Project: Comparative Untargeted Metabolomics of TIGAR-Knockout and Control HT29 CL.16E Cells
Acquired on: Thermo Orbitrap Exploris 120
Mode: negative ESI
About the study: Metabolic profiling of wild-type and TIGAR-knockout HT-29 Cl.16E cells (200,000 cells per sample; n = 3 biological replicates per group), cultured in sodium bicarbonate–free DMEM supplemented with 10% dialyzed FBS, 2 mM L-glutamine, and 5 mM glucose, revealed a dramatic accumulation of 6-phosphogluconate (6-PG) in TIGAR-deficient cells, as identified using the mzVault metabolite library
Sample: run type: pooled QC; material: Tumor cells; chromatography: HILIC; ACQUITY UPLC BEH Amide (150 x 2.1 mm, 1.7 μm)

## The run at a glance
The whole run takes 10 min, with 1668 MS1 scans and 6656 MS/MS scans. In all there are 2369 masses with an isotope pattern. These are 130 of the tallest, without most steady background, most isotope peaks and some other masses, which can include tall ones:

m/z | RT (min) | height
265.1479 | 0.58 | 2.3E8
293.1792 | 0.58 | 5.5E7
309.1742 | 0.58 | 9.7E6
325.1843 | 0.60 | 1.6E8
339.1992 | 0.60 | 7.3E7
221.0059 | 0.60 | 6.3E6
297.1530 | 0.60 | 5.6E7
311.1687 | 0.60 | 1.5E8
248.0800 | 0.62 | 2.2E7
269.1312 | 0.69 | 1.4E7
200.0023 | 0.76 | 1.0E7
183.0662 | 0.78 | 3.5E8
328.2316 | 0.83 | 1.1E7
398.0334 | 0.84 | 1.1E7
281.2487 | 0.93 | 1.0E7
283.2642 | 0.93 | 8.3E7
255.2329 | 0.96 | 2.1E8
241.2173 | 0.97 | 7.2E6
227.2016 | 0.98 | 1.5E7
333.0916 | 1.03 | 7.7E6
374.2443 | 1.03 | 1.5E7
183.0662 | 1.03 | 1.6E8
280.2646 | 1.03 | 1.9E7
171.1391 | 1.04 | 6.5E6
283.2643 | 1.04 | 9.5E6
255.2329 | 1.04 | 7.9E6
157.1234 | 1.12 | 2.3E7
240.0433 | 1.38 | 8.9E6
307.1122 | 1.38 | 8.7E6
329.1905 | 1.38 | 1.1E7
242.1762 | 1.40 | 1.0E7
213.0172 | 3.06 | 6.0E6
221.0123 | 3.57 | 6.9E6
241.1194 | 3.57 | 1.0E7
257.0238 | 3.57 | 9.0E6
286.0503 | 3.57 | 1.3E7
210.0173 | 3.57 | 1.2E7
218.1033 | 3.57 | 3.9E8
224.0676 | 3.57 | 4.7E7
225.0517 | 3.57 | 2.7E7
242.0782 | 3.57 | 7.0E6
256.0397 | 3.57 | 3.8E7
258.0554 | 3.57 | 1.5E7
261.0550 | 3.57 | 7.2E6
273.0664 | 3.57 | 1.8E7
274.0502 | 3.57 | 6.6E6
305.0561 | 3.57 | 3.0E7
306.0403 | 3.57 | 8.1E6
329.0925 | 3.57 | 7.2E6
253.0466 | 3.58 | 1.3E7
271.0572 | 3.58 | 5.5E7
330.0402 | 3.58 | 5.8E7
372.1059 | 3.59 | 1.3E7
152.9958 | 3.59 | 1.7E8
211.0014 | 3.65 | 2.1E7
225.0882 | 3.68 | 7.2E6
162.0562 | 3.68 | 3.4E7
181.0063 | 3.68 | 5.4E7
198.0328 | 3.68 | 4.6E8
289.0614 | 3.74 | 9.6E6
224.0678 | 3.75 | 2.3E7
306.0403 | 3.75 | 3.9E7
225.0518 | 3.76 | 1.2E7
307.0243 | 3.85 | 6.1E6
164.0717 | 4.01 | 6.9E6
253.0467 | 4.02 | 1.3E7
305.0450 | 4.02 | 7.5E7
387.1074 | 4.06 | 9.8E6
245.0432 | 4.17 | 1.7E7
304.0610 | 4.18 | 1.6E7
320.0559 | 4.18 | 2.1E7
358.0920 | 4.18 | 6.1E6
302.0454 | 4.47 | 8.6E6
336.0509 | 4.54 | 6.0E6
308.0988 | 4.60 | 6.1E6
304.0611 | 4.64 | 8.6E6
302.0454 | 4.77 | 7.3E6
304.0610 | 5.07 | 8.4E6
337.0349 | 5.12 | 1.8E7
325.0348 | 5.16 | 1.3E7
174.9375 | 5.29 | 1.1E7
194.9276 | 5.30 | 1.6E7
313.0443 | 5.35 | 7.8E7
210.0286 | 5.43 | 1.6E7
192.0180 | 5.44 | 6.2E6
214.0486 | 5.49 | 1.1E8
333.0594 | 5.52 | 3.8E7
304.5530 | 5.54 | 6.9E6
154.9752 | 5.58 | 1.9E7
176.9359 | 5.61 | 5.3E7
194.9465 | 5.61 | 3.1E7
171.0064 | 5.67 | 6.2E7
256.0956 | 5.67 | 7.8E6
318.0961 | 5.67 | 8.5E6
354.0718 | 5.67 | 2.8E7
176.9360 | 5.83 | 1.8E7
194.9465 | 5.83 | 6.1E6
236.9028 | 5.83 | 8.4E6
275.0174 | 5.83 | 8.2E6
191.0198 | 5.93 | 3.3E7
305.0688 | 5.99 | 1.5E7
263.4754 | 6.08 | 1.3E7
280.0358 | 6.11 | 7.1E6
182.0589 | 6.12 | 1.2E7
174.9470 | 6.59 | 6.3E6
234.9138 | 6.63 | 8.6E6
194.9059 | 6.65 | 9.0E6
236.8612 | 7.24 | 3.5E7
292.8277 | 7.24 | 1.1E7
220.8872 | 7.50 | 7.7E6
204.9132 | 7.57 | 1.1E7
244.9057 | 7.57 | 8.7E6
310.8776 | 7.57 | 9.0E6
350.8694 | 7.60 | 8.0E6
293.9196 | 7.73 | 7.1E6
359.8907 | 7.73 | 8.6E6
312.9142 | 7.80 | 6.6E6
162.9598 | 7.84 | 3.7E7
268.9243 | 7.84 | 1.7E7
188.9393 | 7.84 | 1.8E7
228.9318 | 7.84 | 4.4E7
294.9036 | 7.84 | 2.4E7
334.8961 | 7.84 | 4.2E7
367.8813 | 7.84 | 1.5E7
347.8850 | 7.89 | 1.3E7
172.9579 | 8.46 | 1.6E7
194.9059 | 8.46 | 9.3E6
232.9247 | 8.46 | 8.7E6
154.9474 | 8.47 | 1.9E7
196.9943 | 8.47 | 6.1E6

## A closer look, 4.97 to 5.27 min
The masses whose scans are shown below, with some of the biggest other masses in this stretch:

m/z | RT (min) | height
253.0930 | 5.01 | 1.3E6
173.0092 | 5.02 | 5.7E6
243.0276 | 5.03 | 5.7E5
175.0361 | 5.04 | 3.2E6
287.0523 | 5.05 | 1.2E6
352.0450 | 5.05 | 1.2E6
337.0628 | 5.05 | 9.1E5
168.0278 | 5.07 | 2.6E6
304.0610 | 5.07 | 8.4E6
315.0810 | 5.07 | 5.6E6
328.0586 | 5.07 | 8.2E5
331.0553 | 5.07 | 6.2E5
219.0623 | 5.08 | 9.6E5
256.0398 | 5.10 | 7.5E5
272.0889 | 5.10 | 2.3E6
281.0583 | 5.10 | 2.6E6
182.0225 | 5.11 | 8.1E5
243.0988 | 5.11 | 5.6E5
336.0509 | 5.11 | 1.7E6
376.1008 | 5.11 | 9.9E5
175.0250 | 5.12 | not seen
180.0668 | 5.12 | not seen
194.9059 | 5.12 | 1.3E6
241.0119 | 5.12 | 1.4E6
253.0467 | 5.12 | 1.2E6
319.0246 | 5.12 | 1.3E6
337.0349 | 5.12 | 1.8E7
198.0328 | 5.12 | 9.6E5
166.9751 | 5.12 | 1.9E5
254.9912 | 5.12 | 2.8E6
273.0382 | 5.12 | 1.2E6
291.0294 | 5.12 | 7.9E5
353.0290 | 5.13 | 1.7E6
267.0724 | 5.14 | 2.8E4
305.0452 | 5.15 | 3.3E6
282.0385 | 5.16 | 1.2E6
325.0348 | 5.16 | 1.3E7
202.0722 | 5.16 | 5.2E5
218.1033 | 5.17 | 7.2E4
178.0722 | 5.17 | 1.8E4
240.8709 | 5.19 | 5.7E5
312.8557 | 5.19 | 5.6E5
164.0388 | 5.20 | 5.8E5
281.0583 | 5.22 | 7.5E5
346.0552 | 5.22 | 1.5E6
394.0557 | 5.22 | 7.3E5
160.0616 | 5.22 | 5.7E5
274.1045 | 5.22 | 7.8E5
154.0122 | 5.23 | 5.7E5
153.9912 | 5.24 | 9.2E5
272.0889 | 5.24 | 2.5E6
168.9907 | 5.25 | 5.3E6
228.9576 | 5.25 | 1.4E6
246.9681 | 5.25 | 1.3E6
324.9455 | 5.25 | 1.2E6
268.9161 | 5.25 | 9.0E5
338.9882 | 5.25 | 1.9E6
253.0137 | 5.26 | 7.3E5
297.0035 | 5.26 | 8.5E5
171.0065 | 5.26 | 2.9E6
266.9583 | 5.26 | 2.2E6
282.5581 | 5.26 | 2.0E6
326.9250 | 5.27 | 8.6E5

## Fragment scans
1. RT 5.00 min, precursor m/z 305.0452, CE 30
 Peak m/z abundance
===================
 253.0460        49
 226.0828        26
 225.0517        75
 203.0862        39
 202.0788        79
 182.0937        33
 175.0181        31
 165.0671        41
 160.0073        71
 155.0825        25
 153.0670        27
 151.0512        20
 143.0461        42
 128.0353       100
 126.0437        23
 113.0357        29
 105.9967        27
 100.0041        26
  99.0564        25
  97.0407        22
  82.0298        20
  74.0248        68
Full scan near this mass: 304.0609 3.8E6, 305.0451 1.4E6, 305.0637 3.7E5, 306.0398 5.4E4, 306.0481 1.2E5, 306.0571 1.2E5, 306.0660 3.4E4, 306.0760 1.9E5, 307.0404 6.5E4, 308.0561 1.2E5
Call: Ion formula probably C10H13N2O7S-.
Assigned peaks:
- m/z 253.0460 C10H9N2O6-
- m/z 225.0517 C9H9N2O5- loss of CH4O2S
- m/z 175.0181 C5H7N2O3S-
- m/z 165.0671 C8H9N2O2-
- m/z 160.0073 C5H6NO3S-
- m/z 155.0825 C7H11N2O2-
- m/z 153.0670 C7H9N2O2-
- m/z 151.0512 C7H7N2O2-
- m/z 143.0461 C5H7N2O3-
- m/z 128.0353 C5H6NO3-
- m/z 126.0437 C5H6N2O2-•
- m/z 113.0357 C4H5N2O2-
- m/z 105.9967 C2H4NO2S-
- m/z 100.0041 C3H2NO3-
- m/z 99.0564 C4H7N2O-
- m/z 97.0407 C4H5N2O-
- m/z 82.0298 C4H4NO-
- m/z 74.0248 C2H4NO2-

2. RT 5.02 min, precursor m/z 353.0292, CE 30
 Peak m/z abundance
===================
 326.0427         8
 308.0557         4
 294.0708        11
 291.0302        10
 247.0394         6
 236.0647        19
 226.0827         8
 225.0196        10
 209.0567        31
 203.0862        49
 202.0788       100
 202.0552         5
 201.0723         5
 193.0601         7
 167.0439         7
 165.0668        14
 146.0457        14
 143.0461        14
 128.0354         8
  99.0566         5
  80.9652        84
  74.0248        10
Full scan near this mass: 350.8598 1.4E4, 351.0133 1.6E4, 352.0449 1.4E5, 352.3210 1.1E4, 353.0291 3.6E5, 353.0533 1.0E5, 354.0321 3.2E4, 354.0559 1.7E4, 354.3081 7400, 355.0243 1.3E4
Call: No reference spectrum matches. Formula: undetermined. Small ions: 146.0457 C5H8NO4-, 143.0461 C5H7N2O3-, 128.0354 C5H6NO3-, 74.0248 C2H4NO2-.

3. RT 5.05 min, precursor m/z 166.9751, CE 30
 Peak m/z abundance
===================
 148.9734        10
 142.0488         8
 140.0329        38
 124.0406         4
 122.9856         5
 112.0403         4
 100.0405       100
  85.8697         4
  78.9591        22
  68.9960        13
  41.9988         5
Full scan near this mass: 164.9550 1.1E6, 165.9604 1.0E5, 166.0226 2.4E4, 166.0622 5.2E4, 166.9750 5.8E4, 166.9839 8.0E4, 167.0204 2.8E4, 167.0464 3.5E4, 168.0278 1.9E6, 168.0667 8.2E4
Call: Likely formula C3H5O6P ([M-H]-, ion C3H4O6P-). Some main peaks are unassigned, so the spectrum may be mixed. The spectrum may be mixed.

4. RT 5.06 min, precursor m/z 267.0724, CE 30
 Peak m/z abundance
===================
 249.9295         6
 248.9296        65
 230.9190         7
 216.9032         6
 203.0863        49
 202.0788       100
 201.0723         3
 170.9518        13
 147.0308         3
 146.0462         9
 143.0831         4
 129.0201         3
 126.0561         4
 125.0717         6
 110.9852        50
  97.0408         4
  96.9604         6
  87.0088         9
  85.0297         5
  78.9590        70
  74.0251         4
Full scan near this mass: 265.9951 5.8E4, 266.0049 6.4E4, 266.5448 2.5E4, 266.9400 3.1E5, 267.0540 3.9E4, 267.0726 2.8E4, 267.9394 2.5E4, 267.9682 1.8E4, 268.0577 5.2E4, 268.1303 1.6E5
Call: The ion is C9H15O9-. This scan alone may not settle the call. Some main peaks are unassigned, so the spectrum may be mixed. The spectrum may be mixed.

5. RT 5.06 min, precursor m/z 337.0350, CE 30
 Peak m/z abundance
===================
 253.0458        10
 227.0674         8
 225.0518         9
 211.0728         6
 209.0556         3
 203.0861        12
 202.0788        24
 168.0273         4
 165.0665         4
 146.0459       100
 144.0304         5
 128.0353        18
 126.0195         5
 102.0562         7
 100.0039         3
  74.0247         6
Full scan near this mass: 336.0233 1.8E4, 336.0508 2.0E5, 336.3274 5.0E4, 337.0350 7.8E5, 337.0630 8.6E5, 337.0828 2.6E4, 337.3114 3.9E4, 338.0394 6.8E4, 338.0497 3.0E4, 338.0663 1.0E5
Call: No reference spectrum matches. Ranked ion formulas (unconfirmed): C10H13N2O9S- 0.49. Small ions: 146.0459 C5H8NO4-, 128.0353 C5H6NO3-, 126.0195 C5H4NO3-, 102.0562 C4H8NO2-, 74.0247 C2H4NO2-. The spectrum may be mixed.

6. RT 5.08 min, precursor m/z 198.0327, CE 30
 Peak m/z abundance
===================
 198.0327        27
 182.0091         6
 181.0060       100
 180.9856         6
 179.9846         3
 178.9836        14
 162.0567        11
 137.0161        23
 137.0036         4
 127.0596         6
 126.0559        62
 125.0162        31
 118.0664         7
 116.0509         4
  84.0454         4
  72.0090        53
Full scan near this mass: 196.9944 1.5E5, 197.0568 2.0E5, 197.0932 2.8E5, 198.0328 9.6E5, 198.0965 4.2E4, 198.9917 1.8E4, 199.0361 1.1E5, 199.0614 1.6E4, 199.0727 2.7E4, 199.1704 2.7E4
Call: Likely formula C9H10ClNO2 ([M-H]-, ion C9H9ClNO2-). Class: Carboxylic acids and derivatives.
Assigned peaks:
- m/z 198.0327 C9H9ClNO2- (precursor)
- m/z 181.0060 C9H6ClO2- loss of NH3
- m/z 162.0567 C9H8NO2- loss of HCl
- m/z 137.0161 C8H6Cl- loss of CH3NO2
- m/z 126.0559 C6H8NO2- loss of C3HCl
- m/z 125.0162 C7H6Cl- loss of C2H3NO2
- m/z 118.0664 C8H8N- loss of CHClO2
- m/z 116.0509 C8H6N- loss of CH3ClO2
- m/z 72.0090 C2H2NO2-
Chance of each structure for C9H10ClNO2 [M-H]-:
- 2-Chloro-phenylalanine, NC(Cc1ccccc1Cl)C(=O)O (0.59)
- 3-chloro-phenylalanine, NC(Cc1cccc(Cl)c1)C(=O)O (0.04)
- other (0.37)

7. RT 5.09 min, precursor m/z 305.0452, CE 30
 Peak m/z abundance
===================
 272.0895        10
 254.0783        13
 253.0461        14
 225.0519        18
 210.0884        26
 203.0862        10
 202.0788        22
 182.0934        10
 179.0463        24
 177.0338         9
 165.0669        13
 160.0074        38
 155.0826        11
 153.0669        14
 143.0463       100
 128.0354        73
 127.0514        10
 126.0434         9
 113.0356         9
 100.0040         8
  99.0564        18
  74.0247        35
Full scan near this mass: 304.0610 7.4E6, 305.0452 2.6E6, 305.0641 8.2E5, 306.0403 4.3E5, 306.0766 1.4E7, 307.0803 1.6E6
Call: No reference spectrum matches. Ranked ion formulas (unconfirmed): C10H13N2O7S- 0.65. Under C10H13N2O7S-: fragment formulas: 253.0461 C10H9N2O6-, 225.0519 C9H9N2O5-, 179.0463 C8H7N2O3-, 177.0338 C5H9N2O3S-, 165.0669 C8H9N2O2-, 160.0074 C5H6NO3S-, 155.0826 C7H11N2O2-, 153.0669 C7H9N2O2-, 143.0463 C5H7N2O3-, 128.0354 C5H6NO3-, 127.0514 C5H7N2O2-, 113.0356 C4H5N2O2-, 100.0040 C3H2NO3-, 99.0564 C4H7N2O-, 74.0247 C2H4NO2-.

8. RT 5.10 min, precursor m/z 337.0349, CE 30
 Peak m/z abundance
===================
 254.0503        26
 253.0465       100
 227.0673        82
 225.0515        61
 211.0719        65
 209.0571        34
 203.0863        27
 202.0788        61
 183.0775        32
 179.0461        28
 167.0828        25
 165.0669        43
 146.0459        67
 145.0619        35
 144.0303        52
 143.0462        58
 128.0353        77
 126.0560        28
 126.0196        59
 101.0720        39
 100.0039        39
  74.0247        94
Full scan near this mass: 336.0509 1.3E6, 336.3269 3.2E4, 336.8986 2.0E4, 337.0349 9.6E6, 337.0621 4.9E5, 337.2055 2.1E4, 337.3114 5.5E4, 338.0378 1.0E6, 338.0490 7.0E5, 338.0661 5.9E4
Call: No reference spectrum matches. Ranked ion formulas (unconfirmed): C10H13N2O9S- 0.75. Top candidate: [M-H]- of C10H14N2O9S. Under C10H13N2O9S-: fragment formulas: 253.0465 C10H9N2O6-, 227.0673 C9H11N2O5-, 225.0515 C9H9N2O5-, 211.0719 C9H11N2O4-, 209.0571 C9H9N2O4-, 183.0775 C8H11N2O3-, 179.0461 C8H7N2O3-, 167.0828 C8H11N2O2-, 165.0669 C8H9N2O2-, 146.0459 C5H8NO4-, 145.0619 C5H9N2O3-, 144.0303 C5H6NO4-, 143.0462 C5H7N2O3-, 128.0353 C5H6NO3-, 126.0560 C6H8NO2-, 126.0196 C5H4NO3-, 101.0720 C4H9N2O-, 100.0039 C3H2NO3-, 74.0247 C2H4NO2-.

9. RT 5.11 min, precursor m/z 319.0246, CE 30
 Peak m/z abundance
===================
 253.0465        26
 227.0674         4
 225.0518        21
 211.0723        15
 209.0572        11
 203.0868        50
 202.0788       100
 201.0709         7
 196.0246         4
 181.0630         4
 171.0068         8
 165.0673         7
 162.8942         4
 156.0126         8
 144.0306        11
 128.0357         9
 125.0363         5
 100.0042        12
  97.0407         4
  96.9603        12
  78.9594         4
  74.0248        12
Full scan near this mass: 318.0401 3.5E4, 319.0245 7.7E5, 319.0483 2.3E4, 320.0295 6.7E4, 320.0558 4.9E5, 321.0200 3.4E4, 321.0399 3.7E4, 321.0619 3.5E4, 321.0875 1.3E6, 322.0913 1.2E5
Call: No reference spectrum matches. Formula: undetermined. Small ions: 144.0306 C5H6NO4-, 128.0357 C5H6NO3-, 100.0042 C3H2NO3-, 74.0248 C2H4NO2-.

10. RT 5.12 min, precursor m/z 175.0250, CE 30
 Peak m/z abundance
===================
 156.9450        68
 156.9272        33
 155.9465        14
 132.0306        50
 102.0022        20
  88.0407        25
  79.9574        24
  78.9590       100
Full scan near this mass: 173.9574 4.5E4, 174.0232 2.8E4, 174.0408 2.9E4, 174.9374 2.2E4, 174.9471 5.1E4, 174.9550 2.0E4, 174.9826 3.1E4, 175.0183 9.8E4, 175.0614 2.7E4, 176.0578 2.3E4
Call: Likely inorganic or metal-containing ion.

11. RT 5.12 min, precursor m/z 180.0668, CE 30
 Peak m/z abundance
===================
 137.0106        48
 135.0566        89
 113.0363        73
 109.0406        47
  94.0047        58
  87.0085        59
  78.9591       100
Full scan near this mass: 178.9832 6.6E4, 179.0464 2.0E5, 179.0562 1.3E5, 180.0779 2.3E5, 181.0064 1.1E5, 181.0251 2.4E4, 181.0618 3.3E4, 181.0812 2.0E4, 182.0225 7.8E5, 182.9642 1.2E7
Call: Ion formula probably C9H10NO3-. Some main peaks are unassigned, so the spectrum may be mixed.

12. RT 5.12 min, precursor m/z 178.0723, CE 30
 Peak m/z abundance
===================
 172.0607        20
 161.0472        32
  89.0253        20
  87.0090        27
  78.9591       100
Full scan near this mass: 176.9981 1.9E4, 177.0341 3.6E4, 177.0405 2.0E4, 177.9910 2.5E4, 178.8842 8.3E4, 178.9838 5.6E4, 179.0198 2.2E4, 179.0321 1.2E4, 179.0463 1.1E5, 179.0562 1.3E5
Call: Likely formula C6H13NO5 ([M-H]-, ion C6H12NO5-). Some main peaks are unassigned, so the spectrum may be mixed.

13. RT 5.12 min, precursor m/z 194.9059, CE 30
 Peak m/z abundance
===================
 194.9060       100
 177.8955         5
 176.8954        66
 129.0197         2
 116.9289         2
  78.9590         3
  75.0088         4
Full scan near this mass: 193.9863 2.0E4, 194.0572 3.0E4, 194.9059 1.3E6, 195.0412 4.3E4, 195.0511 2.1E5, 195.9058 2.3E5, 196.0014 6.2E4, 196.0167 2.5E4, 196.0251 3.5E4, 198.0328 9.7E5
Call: Likely inorganic or metal-containing ion.

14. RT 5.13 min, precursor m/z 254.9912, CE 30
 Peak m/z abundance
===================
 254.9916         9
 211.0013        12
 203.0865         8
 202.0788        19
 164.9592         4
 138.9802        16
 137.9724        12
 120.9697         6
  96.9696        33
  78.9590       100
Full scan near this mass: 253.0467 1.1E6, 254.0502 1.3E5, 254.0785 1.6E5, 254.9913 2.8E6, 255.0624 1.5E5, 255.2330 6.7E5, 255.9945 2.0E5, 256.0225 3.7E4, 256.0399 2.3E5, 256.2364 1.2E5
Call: Tentatively Ascorbic acid 2-phosphate, O=C1OC(C(O)CO)C(O)=C1OP(=O)(O)O or a related isomer (C6H9O9P, [M-H]-).
Assigned peaks:
- m/z 254.9916 C6H8O9P- (precursor)
- m/z 211.0013 C5H8O7P- loss of CO2
- m/z 138.9802 C2H4O5P-
- m/z 120.9697 C2H2O4P-
- m/z 96.9696 H2O4P-
- m/z 78.9590 O3P-
Chance of each structure for C6H9O9P [M-H]-:
- Ascorbic acid 2-phosphate, O=C1OC(C(O)CO)C(O)=C1OP(=O)(O)O (0.35)
- O=C1OC(C(O)CO)C(OP(=O)(O)O)=C1O (0.14)
- OCC1OC2(O)OP3OC(O)(C1O)C2(O)O3 (0.04)
- O=P12OC3OC(CO)C(O)C(O)(O1)C3(O)O2 (0.03)
- other (0.44)

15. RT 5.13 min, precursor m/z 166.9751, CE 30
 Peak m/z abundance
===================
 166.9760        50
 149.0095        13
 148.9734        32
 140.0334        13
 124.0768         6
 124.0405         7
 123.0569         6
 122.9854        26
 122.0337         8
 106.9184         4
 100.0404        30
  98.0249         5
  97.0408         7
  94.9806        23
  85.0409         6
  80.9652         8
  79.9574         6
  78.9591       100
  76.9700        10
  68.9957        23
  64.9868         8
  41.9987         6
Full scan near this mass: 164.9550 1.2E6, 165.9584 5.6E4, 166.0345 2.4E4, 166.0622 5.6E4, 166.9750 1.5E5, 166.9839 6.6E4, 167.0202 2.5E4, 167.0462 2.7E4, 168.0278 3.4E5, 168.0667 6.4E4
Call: Likely formula C3H5O6P ([M-H]-, ion C3H4O6P-).

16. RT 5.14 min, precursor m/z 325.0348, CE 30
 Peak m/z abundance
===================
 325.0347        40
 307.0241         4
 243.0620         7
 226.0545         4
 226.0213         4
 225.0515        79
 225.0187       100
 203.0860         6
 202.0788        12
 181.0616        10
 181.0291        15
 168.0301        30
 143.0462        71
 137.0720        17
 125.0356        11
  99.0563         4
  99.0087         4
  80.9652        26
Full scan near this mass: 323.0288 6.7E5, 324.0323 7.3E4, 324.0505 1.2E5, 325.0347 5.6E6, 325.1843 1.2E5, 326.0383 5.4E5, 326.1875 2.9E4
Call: Likely formula C9H14N2O9S ([M-H]-, ion C9H13N2O9S-).
Assigned peaks:
- m/z 325.0347 C9H13N2O9S- (precursor)
- m/z 243.0620 C9H11N2O6- loss of H2O3S
- m/z 225.0515 C9H9N2O5-
- m/z 225.0187 C5H9N2O6S-
- m/z 181.0616 C8H9N2O3-
- m/z 181.0291 C4H9N2O4S-
- m/z 168.0301 C7H6NO4-
- m/z 143.0462 C5H7N2O3-
- m/z 137.0720 C7H9N2O-
- m/z 125.0356 C5H5N2O2-
- m/z 99.0563 C4H7N2O-
- m/z 80.9652 HO3S-
Chance of each structure for C9H14N2O9S [M-H]-:
- O=C(O)CCC(=O)NC(CS(=O)(=O)O)C(=O)NCC(=O)O (in silico) (0.16)
- other (0.84)

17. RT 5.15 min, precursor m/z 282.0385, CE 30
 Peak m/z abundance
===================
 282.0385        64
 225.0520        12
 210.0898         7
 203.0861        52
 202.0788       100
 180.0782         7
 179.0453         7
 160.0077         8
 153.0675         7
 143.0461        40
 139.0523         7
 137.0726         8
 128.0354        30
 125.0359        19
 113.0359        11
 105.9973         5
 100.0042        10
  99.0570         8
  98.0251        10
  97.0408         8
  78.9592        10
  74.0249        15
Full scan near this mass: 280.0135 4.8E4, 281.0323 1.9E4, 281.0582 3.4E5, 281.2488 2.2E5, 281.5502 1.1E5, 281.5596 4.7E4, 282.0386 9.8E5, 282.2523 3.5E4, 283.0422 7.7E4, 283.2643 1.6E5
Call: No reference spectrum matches. Formula: undetermined. Neutral losses: C8H13NO5 to 78.9592. Small ions: 143.0461 C5H7N2O3-, 128.0354 C5H6NO3-, 125.0359 C5H5N2O2-, 113.0359 C4H5N2O2-, 100.0042 C3H2NO3-, 98.0251 C4H4NO2-, 97.0408 C4H5N2O-, 74.0249 C2H4NO2-.

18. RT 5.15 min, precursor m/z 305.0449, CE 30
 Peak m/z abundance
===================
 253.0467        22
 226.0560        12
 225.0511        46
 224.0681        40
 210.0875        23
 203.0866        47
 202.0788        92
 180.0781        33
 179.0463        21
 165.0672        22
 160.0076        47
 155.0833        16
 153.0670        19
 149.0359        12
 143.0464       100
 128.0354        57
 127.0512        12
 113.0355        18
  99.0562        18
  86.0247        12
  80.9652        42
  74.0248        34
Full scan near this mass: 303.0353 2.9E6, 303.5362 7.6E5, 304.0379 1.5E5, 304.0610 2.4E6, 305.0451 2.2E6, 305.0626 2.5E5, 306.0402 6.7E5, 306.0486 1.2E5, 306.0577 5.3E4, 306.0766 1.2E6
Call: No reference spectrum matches. Formula: undetermined. Small ions: 153.0670 C7H9N2O2-, 143.0464 C5H7N2O3-, 128.0354 C5H6NO3-, 127.0512 C5H7N2O2-, 113.0355 C4H5N2O2-, 99.0562 C4H7N2O-, 86.0247 C3H4NO2-, 74.0248 C2H4NO2-.

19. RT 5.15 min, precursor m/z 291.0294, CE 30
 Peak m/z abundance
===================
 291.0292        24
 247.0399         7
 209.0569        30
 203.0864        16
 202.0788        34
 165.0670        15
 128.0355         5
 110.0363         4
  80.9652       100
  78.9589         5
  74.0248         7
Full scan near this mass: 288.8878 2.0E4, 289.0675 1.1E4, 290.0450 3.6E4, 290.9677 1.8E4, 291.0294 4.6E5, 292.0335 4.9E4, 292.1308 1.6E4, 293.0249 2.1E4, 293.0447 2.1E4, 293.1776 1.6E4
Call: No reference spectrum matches. Formula: undetermined. Small ions: 128.0355 C5H6NO3-, 74.0248 C2H4NO2-.

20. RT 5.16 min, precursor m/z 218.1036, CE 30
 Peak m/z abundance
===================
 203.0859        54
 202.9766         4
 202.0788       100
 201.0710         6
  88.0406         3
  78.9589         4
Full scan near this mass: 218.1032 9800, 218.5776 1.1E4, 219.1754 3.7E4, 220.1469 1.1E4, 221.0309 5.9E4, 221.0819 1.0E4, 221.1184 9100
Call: The ion is C9H16NO5-. This scan alone may not settle the call. Some main peaks are unassigned, so the spectrum may be mixed. The spectrum may be mixed.

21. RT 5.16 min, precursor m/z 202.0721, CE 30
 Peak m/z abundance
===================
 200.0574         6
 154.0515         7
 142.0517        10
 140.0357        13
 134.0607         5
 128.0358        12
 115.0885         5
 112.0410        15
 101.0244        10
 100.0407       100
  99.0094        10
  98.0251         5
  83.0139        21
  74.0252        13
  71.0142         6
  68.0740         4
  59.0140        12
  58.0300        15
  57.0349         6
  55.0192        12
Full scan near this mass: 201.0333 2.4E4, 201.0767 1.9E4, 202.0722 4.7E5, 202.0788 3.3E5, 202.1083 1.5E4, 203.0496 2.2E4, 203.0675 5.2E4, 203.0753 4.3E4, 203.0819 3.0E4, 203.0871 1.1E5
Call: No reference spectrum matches. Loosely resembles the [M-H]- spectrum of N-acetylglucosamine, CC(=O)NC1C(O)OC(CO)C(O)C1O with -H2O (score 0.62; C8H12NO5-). Ranked ion formulas (unconfirmed): C8H12NO5- 0.87. Top candidate: [M-H]- of C8H13NO5. Under C8H12NO5-: fragments: 154.0515 C7H8NO3-, 142.0517 C6H8NO3-, 140.0357 C6H6NO3-, 128.0358 C5H6NO3-, 112.0410 C5H6NO2-, 101.0244 C4H5O3-, 100.0407 C4H6NO2-, 99.0094 C4H3O3-, 98.0251 C4H4NO2-, 83.0139 C4H3O2-, 74.0252 C2H4NO2-, 71.0142 C3H3O2-, 59.0140 C2H3O2-, 58.0300 C2H4NO-, 57.0349 C3H5O-, 55.0192 C3H3O-. Neutral losses: C2H4O2 to 142.0517.

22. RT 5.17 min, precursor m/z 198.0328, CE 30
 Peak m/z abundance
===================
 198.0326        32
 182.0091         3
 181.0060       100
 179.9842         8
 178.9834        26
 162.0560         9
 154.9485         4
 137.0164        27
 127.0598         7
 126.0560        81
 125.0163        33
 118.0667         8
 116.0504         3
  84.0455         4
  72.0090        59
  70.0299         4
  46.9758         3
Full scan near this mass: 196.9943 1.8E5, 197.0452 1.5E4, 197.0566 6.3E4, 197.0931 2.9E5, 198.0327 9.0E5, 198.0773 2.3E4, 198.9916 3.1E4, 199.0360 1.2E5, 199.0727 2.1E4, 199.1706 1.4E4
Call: Likely formula C9H10ClNO2 ([M-H]-, ion C9H9ClNO2-). Class: Carboxylic acids and derivatives.
Assigned peaks:
- m/z 198.0326 C9H9ClNO2- (precursor)
- m/z 181.0060 C9H6ClO2- loss of NH3
- m/z 162.0560 C9H8NO2- loss of HCl
- m/z 137.0164 C8H6Cl- loss of CH3NO2
- m/z 126.0560 C6H8NO2- loss of C3HCl
- m/z 125.0163 C7H6Cl- loss of C2H3NO2
- m/z 118.0667 C8H8N- loss of CHClO2
- m/z 84.0455 C4H6NO-
- m/z 72.0090 C2H2NO2-
Chance of each structure for C9H10ClNO2 [M-H]-:
- 2-Chloro-phenylalanine, NC(Cc1ccccc1Cl)C(=O)O (0.59)
- 3-chloro-phenylalanine, NC(Cc1cccc(Cl)c1)C(=O)O (0.04)
- other (0.37)

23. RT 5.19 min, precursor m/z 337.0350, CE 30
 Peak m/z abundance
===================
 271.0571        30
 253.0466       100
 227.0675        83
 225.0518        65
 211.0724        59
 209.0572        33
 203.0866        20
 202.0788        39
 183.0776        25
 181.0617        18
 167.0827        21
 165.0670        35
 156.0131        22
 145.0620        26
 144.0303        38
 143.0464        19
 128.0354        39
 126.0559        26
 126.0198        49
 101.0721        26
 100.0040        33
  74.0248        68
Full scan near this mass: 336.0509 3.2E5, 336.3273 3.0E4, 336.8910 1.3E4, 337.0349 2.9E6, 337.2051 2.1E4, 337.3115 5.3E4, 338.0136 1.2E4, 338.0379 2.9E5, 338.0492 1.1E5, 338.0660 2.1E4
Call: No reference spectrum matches. Ranked ion formulas (unconfirmed): C10H13N2O9S- 0.79. Under C10H13N2O9S-: assigned ions: 271.0571 C10H11N2O7-, 253.0466 C10H9N2O6-, 227.0675 C9H11N2O5-, 225.0518 C9H9N2O5-, 211.0724 C9H11N2O4-, 209.0572 C9H9N2O4-, 183.0776 C8H11N2O3-, 181.0617 C8H9N2O3-, 167.0827 C8H11N2O2-, 165.0670 C8H9N2O2-, 156.0131 C6H6NO2S-, 145.0620 C5H9N2O3-, 144.0303 C5H6NO4-, 143.0464 C5H7N2O3-, 128.0354 C5H6NO3-, 126.0559 C6H8NO2-, 126.0198 C5H4NO3-, 101.0721 C4H9N2O-, 100.0040 C3H2NO3-, 74.0248 C2H4NO2-.

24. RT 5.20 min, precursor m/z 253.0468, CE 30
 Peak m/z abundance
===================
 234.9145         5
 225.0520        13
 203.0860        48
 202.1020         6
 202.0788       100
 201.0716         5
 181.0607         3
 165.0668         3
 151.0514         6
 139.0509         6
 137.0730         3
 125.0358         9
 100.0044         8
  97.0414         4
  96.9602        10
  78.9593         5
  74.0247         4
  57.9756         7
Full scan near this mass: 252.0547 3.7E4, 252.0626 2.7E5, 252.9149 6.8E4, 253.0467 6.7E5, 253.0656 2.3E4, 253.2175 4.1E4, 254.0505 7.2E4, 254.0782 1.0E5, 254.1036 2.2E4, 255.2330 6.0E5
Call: Ion formula probably C10H9N2O6-. This spectrum alone may not be enough to confirm it. Some main peaks are unassigned, so the spectrum may be mixed.

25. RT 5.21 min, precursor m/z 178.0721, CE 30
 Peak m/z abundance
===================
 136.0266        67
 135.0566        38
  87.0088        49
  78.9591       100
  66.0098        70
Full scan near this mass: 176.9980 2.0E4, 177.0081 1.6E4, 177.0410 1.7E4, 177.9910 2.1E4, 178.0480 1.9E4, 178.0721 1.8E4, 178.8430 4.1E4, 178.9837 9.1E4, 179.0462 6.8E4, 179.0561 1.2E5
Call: Ion formula probably C6H12NO5-. The spectrum may be mixed.

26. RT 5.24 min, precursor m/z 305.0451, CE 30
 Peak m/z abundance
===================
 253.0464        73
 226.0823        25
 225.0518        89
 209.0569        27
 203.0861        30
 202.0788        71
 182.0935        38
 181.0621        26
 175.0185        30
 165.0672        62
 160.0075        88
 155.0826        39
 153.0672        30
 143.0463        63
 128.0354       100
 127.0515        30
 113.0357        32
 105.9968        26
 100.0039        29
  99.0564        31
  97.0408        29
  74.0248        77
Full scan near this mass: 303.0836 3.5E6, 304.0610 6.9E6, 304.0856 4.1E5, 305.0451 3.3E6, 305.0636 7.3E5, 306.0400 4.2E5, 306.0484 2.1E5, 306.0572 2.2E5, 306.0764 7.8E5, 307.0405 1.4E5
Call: Ion formula probably C10H13N2O7S-.
Assigned peaks:
- m/z 253.0464 C10H9N2O6-
- m/z 225.0518 C9H9N2O5- loss of CH4O2S
- m/z 209.0569 C9H9N2O4- loss of CH4O3S
- m/z 181.0621 C8H9N2O3-
- m/z 175.0185 C5H7N2O3S-
- m/z 165.0672 C8H9N2O2-
- m/z 160.0075 C5H6NO3S-
- m/z 155.0826 C7H11N2O2-
- m/z 153.0672 C7H9N2O2-
- m/z 143.0463 C5H7N2O3-
- m/z 128.0354 C5H6NO3-
- m/z 127.0515 C5H7N2O2-
- m/z 113.0357 C4H5N2O2-
- m/z 105.9968 C2H4NO2S-
- m/z 100.0039 C3H2NO3-
- m/z 99.0564 C4H7N2O-
- m/z 97.0408 C4H5N2O-
- m/z 74.0248 C2H4NO2-

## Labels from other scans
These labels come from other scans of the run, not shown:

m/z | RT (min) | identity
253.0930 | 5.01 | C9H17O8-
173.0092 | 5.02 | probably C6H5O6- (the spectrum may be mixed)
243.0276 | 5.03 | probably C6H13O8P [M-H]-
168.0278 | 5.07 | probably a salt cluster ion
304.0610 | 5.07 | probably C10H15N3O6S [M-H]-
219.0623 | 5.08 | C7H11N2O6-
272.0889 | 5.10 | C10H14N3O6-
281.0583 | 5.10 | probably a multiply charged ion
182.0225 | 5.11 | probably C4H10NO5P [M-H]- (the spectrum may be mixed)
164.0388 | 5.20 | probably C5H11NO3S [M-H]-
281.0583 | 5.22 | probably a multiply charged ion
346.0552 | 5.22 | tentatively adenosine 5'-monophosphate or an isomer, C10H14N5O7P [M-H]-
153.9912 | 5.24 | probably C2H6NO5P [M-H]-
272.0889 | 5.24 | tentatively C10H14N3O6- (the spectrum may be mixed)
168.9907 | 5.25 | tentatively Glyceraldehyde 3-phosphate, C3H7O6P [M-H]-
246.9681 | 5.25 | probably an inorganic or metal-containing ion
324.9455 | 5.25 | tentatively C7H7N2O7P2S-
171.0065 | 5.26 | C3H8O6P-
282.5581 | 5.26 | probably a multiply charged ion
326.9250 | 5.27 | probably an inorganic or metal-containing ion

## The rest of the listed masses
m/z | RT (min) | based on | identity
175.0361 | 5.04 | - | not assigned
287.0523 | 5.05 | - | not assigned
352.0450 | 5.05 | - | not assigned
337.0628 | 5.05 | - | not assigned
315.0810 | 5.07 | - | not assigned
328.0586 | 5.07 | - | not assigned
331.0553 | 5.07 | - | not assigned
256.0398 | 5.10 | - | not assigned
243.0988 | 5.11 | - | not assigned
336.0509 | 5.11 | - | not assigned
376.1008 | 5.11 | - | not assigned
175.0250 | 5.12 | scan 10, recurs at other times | probably an inorganic or metal-containing ion (not in the survey scan, so doubtful) (perhaps background, or a peak's tail)
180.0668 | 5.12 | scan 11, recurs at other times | tentatively C9H10NO3- (the spectrum may be mixed) (not in the survey scan, so doubtful) (perhaps background, or a peak's tail)
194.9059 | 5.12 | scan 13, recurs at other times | probably an inorganic or metal-containing ion (perhaps background, or a peak's tail)
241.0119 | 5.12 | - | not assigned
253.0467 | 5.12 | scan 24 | tentatively C10H9N2O6- (the spectrum may be mixed)
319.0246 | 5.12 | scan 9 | not assigned
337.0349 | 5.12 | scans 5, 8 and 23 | not assigned
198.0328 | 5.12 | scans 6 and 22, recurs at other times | probably C9H10ClNO2 [M-H]- (perhaps background, or a peak's tail)
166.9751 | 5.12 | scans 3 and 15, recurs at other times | probably C3H5O6P [M-H]- (the spectrum may be mixed) (perhaps background, or a peak's tail)
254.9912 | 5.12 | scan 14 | tentatively Ascorbic acid 2-phosphate or an isomer, C6H9O9P [M-H]-
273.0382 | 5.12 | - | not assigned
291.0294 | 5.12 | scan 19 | not assigned
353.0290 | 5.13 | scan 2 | not assigned
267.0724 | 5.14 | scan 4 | probably C9H15O9- (the spectrum may be mixed)
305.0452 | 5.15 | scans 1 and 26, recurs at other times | tentatively C10H13N2O7S- (perhaps background, or a peak's tail)
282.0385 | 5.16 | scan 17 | not assigned
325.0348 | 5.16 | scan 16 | probably C9H14N2O9S [M-H]-
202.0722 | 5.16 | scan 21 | not assigned
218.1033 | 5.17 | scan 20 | probably C9H16NO5- (the spectrum may be mixed)
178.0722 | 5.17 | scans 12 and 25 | probably C6H13NO5 [M-H]- (the spectrum may be mixed)
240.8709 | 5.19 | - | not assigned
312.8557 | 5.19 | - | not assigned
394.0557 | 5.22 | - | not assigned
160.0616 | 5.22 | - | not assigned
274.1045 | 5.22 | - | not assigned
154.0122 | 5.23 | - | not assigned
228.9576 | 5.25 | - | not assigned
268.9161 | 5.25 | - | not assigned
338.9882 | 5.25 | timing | probably [2M-H]- of the molecule that gives 168.9907 (tentatively Glyceraldehyde 3-phosphate)
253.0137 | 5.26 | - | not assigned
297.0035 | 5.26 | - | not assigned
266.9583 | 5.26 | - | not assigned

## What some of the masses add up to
- At 5.25 min, 2 masses probably come from one molecule, tentatively Glyceraldehyde 3-phosphate (C3H7O6P): 168.9907 [M-H]- and 338.9882 [2M-H]-.